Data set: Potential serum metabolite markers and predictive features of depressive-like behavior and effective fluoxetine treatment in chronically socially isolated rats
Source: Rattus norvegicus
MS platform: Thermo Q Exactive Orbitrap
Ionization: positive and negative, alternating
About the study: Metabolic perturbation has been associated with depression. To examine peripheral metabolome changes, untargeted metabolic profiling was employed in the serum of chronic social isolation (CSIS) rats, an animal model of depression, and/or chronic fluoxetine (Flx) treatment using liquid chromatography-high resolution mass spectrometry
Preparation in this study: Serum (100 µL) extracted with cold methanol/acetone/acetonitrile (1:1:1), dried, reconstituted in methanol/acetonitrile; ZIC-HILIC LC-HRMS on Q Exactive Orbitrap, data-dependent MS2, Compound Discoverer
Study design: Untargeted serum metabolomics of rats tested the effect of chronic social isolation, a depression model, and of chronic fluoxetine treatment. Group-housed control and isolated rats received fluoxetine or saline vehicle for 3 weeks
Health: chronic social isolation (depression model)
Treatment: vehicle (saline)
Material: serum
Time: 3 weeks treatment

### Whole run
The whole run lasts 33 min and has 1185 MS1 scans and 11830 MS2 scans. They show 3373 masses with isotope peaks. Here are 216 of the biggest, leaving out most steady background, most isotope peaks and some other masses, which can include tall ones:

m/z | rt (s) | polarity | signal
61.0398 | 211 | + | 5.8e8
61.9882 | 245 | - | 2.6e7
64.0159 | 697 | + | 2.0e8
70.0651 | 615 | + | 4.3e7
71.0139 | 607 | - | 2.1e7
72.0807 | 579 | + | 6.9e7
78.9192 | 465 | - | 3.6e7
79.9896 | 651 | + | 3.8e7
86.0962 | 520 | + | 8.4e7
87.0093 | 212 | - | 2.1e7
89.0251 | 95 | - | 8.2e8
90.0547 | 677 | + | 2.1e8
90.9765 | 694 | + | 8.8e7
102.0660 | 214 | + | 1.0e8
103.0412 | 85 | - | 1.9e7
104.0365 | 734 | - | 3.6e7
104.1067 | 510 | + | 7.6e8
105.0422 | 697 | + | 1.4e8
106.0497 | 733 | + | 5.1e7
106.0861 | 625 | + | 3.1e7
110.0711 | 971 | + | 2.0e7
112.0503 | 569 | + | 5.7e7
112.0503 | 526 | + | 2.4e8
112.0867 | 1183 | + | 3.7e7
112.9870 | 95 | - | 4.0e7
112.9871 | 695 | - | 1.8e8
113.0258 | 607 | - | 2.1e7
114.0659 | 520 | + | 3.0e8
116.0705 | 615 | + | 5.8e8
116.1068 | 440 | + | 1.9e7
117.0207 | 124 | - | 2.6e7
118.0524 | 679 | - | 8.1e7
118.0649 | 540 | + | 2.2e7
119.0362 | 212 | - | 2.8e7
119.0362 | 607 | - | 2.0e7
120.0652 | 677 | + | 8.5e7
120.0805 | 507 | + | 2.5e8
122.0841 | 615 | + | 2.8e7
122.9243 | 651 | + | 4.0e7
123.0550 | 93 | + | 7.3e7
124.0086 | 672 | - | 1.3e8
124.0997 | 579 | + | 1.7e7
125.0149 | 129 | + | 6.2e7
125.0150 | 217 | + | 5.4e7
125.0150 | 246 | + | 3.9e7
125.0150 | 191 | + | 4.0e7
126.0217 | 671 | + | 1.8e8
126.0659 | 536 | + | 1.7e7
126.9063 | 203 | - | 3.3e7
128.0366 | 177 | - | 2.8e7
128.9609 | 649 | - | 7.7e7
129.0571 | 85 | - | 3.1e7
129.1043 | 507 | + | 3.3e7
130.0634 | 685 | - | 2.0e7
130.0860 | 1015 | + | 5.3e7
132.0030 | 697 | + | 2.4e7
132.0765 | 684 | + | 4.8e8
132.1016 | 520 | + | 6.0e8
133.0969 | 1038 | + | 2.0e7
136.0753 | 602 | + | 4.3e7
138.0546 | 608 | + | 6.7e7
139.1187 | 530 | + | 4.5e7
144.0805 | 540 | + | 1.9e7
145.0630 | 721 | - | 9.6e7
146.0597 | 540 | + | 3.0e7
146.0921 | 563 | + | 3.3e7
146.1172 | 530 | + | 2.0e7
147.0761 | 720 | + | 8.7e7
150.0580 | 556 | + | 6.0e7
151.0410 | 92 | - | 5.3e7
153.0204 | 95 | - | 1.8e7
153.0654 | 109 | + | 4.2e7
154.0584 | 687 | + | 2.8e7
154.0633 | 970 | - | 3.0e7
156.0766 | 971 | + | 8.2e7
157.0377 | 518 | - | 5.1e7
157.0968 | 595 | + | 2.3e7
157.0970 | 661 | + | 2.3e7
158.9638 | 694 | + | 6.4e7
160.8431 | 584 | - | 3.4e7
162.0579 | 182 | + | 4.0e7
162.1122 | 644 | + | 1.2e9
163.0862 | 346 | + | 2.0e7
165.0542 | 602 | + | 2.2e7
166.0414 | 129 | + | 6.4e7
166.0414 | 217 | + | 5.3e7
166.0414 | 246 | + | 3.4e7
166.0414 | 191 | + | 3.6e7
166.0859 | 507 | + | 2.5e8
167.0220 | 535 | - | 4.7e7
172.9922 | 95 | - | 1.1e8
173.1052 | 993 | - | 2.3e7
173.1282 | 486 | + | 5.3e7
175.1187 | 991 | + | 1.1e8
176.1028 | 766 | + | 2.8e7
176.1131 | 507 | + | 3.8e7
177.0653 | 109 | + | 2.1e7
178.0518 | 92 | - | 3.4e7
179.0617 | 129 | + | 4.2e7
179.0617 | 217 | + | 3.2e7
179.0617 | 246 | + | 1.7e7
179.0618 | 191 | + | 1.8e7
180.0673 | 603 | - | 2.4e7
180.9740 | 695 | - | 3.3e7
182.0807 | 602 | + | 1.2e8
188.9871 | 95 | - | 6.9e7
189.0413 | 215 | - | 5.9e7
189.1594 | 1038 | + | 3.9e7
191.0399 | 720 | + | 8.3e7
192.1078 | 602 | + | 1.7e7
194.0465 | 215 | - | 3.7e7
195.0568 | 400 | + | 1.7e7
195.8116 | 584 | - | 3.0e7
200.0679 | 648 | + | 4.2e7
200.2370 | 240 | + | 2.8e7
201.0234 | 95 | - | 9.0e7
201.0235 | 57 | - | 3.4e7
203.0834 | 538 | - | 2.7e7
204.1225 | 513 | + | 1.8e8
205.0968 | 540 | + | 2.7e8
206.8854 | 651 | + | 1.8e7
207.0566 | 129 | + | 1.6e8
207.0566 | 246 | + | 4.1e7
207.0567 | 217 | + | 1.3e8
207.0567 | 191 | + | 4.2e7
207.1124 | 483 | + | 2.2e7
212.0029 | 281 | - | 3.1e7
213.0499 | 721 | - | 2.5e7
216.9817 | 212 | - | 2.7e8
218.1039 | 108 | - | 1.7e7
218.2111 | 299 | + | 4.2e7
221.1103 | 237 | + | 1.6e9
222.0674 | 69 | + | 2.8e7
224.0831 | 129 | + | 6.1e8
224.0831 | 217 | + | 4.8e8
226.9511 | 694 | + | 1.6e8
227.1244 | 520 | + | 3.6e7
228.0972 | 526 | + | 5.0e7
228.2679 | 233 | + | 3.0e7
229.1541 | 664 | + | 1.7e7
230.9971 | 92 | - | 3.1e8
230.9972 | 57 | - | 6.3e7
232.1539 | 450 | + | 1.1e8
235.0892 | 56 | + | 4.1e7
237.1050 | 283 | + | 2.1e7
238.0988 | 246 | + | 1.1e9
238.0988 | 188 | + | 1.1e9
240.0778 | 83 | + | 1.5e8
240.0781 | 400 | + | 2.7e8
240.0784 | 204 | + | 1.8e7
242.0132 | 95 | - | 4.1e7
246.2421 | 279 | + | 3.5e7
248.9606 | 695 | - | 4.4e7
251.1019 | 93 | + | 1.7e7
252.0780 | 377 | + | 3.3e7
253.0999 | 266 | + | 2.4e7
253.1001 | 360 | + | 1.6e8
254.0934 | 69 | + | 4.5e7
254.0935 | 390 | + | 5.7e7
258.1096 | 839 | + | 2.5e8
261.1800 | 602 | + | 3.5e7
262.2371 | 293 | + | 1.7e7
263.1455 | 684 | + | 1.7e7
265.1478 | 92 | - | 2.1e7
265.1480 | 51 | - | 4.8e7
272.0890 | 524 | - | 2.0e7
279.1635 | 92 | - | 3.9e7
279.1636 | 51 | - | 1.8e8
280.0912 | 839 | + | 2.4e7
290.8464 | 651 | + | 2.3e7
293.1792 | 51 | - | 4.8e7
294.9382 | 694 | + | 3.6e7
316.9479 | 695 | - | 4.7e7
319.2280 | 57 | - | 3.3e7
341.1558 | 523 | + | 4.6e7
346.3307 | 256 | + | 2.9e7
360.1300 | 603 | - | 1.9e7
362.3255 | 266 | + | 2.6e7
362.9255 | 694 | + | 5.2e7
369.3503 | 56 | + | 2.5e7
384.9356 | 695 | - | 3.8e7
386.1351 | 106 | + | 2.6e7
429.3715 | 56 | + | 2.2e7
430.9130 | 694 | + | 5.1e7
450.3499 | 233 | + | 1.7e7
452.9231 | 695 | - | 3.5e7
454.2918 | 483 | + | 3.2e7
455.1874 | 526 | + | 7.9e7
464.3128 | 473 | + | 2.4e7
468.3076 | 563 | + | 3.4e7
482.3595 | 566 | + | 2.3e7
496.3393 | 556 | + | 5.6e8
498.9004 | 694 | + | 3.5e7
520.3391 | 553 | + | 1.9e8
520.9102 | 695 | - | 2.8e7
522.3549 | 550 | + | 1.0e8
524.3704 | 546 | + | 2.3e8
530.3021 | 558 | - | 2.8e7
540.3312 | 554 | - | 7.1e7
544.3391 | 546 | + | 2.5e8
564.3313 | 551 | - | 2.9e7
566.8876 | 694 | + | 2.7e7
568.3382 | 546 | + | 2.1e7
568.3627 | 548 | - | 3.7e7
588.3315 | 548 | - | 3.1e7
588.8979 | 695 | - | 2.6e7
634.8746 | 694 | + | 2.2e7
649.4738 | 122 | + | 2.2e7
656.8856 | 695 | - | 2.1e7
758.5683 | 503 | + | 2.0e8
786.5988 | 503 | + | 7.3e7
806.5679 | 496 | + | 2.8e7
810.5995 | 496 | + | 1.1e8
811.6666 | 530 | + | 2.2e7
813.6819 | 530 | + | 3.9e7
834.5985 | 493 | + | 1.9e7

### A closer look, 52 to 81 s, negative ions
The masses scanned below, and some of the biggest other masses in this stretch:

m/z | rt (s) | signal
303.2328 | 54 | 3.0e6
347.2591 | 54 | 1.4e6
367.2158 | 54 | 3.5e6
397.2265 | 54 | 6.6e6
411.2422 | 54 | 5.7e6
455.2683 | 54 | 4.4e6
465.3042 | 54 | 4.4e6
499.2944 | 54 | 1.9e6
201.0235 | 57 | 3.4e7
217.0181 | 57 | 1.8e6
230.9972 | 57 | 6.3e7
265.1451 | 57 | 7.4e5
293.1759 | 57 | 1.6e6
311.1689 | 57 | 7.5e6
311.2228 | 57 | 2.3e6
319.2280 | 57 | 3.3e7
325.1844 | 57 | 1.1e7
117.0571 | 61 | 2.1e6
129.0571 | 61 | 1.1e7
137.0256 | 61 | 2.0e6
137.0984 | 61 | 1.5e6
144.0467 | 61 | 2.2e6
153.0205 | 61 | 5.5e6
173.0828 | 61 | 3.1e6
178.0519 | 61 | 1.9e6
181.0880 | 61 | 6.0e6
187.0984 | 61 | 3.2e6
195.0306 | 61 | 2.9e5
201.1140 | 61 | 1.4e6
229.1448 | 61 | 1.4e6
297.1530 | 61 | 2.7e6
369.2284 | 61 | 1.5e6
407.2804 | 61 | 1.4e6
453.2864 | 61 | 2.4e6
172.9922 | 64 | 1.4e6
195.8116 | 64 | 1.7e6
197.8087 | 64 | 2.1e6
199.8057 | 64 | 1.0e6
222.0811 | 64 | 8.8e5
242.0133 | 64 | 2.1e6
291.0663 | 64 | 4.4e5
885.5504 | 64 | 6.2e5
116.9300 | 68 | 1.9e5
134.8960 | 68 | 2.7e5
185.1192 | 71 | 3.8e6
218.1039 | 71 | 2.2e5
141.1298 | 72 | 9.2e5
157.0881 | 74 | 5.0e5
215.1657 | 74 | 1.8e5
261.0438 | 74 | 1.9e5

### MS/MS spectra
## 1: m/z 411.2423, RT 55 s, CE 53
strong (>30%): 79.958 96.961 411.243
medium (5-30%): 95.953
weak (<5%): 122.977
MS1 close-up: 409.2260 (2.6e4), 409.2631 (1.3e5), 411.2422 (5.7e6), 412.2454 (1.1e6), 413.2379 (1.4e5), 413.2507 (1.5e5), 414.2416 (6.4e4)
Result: Likely formula C18H38O5S ([M+HCOO]-, ion C19H39O7S-). Another ion of the same compound would help confirm this. Estimated probability 0.72.
Fragment ions:
- m/z 96.961 HO4S-
- m/z 411.243 precursor

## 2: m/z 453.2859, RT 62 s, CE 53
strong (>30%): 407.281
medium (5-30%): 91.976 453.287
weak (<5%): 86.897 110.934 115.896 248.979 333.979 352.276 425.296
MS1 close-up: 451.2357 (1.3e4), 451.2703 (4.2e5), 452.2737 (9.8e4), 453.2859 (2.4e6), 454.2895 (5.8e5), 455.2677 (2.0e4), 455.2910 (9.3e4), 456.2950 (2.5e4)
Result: Tentative composition C25H41O7-. Estimated probability 0.62.
Fragment ions:
- m/z 407.281 C24H39O5-
- m/z 453.287 precursor

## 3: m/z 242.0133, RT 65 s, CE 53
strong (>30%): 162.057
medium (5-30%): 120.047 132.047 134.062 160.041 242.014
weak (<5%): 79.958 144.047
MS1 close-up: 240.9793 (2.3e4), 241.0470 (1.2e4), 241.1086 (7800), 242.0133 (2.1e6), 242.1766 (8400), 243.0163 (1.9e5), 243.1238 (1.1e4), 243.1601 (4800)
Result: Likely formula C9H9NO5S ([M-H]-, ion C9H8NO5S-). Estimated probability 0.88. Likely class: Organic sulfuric acids and derivatives.
Fragment ions:
- m/z 132.047 C8H6NO-
- m/z 134.062 C8H8NO-
- m/z 160.041 C9H6NO2-
- m/z 162.057 C9H8NO2-
- m/z 242.014 precursor
Chance of each structure for C9H9NO5S [M-H]-:
- O=C1CCc2c(cccc2OS(=O)(=O)O)N1 (in silico) (14%)
- O=C1CCc2cccc(OS(=O)(=O)O)c2N1 (in silico) (3%)
- something else (83%)

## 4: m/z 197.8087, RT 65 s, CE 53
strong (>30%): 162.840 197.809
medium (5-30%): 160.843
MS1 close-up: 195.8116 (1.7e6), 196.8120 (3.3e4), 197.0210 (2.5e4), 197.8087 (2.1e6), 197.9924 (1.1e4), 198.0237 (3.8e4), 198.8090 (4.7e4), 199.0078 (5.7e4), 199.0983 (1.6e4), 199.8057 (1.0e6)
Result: Reads as inorganic or metal-containing ion. A better scan would help confirm this. Estimated probability 0.78.

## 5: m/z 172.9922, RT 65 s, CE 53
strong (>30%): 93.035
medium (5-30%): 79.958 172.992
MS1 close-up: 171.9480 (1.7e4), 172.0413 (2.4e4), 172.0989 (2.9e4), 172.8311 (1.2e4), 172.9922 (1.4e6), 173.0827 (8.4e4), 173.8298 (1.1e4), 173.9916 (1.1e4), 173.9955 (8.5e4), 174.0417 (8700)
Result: Likely formula C6H6O4S ([M-H]-, ion C6H5O4S-). Estimated probability 0.87.
Fragment ions:
- m/z 93.035 C6H5O-
- m/z 172.992 precursor
Chance of each structure for C6H6O4S [M-H]-:
- O-phenolsulfonic acid, O=S(=O)(O)c1ccccc1O (20%)
- Phenylsulfate, O=S(=O)(O)Oc1ccccc1 (18%)
- Phenolsulfonic acid, O=S(=O)(O)c1ccc(O)cc1 (9%)
- m-Phenolsulfonic acid, O=S(=O)(O)c1cccc(O)c1 (9%)
- 4-oxocyclohexa-1,5-diene-1-sulfonic acid, O=C1C=CC(S(=O)(=O)O)=CC1 (8%)
- something else (36%)

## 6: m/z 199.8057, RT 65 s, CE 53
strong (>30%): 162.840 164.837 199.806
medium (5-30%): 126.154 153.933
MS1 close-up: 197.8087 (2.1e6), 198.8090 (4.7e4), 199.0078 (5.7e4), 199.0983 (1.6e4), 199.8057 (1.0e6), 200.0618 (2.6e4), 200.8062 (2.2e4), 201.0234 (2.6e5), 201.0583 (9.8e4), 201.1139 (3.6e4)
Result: Reads as inorganic or metal-containing ion. Estimated probability 0.65.

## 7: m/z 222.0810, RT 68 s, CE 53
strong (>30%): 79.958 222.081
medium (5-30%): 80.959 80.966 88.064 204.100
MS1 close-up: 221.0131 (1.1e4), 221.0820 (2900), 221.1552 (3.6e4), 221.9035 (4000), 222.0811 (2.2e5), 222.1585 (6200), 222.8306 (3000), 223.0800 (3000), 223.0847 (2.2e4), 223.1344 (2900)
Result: Tentative composition C8H16NO4S-. Estimated probability 0.75.
Fragment ions:
- m/z 80.966 HO3S-
- m/z 222.081 precursor

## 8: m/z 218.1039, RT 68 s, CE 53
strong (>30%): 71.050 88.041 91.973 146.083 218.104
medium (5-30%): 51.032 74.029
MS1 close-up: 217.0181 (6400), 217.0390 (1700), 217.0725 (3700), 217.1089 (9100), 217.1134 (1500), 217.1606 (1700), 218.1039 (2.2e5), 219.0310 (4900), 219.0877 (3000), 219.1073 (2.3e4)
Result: Likely formula C9H17NO5 ([M-H]-, ion C9H16NO5-). Estimated probability 0.89.
Fragment ions:
- m/z 71.050 C4H7O-
- m/z 88.041 C3H6NO2-
- m/z 146.083 C6H12NO3-
- m/z 218.104 precursor
Chance of each structure for C9H17NO5 [M-H]-:
- pantothenic acid, CC(C)(CO)C(O)C(=O)NCCC(=O)O (16%)
- something else (84%)

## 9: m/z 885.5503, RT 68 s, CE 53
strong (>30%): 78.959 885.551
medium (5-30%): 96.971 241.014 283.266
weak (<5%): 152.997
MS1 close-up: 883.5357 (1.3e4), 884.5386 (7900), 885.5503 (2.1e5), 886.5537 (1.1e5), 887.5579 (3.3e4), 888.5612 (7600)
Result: Probably PI 38:4, C47H83O13P, as [M-H]-. Estimated probability 0.81.
Fragment ions:
- m/z 78.959 O3P-
- m/z 96.971 H2O4P-
- m/z 283.266 C18H35O2-
- m/z 885.551 precursor

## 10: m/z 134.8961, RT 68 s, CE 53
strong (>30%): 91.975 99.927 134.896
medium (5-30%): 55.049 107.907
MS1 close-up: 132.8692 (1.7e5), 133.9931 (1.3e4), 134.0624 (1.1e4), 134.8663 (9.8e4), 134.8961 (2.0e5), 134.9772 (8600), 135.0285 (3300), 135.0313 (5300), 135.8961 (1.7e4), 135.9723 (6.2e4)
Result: Reads as inorganic or metal-containing ion. Estimated probability 0.65.

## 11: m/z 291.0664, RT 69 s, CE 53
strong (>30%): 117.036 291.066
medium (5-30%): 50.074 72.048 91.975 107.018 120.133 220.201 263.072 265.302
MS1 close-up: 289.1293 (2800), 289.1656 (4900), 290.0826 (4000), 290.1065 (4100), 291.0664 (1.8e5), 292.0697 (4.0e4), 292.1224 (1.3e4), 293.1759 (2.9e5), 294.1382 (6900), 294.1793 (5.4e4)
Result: [M-H]- of C18H12O4, probably Polyporic acid, O=C1C(O)=C(c2ccccc2)C(=O)C(O)=C1c1ccccc1. Much of the strong signal is not assigned to this ion.

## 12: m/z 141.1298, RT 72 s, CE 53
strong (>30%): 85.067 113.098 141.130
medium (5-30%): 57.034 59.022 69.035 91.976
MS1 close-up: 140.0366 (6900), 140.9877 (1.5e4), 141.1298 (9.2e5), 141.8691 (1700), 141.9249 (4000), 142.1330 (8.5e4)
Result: Losses from the precursor: C2H4 to 113.098.

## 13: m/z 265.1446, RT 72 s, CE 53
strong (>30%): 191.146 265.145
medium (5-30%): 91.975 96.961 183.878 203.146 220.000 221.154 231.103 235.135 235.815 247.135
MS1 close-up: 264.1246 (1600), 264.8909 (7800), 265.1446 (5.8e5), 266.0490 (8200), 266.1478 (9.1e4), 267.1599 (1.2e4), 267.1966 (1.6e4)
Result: The ion is C15H21O4-. A better scan would help confirm this.

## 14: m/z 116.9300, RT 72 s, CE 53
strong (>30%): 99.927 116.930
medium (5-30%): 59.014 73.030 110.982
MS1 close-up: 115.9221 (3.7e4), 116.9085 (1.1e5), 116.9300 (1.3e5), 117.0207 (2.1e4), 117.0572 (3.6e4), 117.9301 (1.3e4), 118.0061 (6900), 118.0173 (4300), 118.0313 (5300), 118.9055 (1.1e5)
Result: Reads as inorganic or metal-containing ion. Estimated probability 0.65. The spectrum may be mixed.

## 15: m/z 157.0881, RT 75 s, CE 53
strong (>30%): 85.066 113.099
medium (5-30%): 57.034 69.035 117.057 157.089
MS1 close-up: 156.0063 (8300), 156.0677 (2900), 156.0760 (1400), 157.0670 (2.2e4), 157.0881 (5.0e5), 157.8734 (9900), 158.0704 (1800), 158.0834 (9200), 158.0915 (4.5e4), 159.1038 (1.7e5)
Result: Tentative composition C8H13O3-. Estimated probability 0.81.
Fragment ions:
- m/z 57.034 C3H5O-
- m/z 69.035 C4H5O-
- m/z 85.066 C5H9O-
- m/z 117.057 C5H9O3-
- m/z 157.089 precursor
Chance of each structure for C8H14O3 [M-H]-:
- 3-Oxooctanoic acid, CCCCCC(=O)CC(=O)O (9%)
- 3-Oxovalproic acid, CCCC(C(=O)O)C(=O)CC (4%)
- something else (87%)

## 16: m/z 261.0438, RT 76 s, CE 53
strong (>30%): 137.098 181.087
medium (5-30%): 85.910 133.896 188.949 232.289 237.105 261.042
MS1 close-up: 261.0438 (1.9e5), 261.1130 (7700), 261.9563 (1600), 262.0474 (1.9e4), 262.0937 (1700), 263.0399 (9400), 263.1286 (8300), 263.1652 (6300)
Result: Tentative composition C10H13O6S-. A better scan would help confirm this. Estimated probability 0.69.
Fragment ions:
- m/z 137.098 C9H13O-
- m/z 181.087 C10H13O3-
- m/z 261.042 precursor

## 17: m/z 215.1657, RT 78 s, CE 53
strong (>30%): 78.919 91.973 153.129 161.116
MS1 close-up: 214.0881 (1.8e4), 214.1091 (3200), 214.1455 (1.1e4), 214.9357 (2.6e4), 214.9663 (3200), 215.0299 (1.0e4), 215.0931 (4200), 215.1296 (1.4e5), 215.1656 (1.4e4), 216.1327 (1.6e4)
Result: Tentative composition C12H23O3-. A better scan would help confirm this. Much of the strong signal is not assigned to this ion. The spectrum may be mixed.

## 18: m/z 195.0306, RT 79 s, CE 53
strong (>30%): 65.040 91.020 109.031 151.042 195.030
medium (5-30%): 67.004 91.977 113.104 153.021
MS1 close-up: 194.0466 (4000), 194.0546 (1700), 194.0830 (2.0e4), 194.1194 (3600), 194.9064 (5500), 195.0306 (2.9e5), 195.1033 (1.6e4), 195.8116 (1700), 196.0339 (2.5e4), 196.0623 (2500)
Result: Losses from the precursor: C2H2O to 153.021, CO2 to 151.042, C3H2O3 to 109.031. Candidate ion formulas, none certain: C6H8FO6-, score 0.32.

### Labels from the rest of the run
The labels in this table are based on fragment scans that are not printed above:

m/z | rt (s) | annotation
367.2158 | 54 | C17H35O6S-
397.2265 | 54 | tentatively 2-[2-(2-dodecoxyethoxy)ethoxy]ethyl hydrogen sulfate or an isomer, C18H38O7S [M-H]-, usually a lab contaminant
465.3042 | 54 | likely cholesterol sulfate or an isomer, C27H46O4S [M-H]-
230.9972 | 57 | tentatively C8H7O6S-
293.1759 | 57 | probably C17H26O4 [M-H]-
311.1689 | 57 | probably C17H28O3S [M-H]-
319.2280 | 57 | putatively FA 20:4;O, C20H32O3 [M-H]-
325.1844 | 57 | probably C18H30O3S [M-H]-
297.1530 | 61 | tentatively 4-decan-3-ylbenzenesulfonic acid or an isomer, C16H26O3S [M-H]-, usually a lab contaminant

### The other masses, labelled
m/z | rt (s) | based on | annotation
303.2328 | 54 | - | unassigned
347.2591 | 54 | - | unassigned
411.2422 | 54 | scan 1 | probably C18H38O5S [M+HCOO]-
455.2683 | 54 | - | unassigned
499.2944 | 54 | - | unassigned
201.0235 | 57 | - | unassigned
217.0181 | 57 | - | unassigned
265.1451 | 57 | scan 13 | probably C15H21O4-
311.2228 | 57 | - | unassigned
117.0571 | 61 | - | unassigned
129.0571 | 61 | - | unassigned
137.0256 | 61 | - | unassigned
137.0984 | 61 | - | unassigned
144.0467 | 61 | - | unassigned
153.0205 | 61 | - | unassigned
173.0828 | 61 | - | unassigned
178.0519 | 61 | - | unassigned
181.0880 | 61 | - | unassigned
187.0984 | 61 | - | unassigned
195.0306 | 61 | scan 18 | unassigned
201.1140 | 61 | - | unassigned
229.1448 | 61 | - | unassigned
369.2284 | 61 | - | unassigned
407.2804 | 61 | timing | probably an in-source fragment of the molecule that gives 453.2864 (tentatively C25H41O7-)
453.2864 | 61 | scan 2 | tentatively C25H41O7-
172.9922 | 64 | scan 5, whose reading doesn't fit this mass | unassigned
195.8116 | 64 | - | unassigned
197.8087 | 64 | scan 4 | probably an inorganic or metal-containing ion
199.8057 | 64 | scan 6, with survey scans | probably an isotope peak of 197.8087
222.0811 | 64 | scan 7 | tentatively C8H16NO4S-
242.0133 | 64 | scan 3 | probably C9H9NO5S [M-H]-
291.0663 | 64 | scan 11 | likely Polyporic acid, C18H12O4 [M-H]- (the spectrum may be mixed)
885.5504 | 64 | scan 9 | likely PI 38:4, C47H83O13P [M-H]-
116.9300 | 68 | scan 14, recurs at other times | probably an inorganic or metal-containing ion (perhaps background, or a peak's tail)
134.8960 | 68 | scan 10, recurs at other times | probably an inorganic or metal-containing ion (perhaps background, or a peak's tail)
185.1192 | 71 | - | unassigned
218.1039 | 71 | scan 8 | probably C9H17NO5 [M-H]-
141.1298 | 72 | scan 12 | unassigned
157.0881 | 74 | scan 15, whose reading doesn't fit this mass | unassigned
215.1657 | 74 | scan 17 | tentatively C12H23O3- (the spectrum may be mixed)
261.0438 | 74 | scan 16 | tentatively C10H13O6S-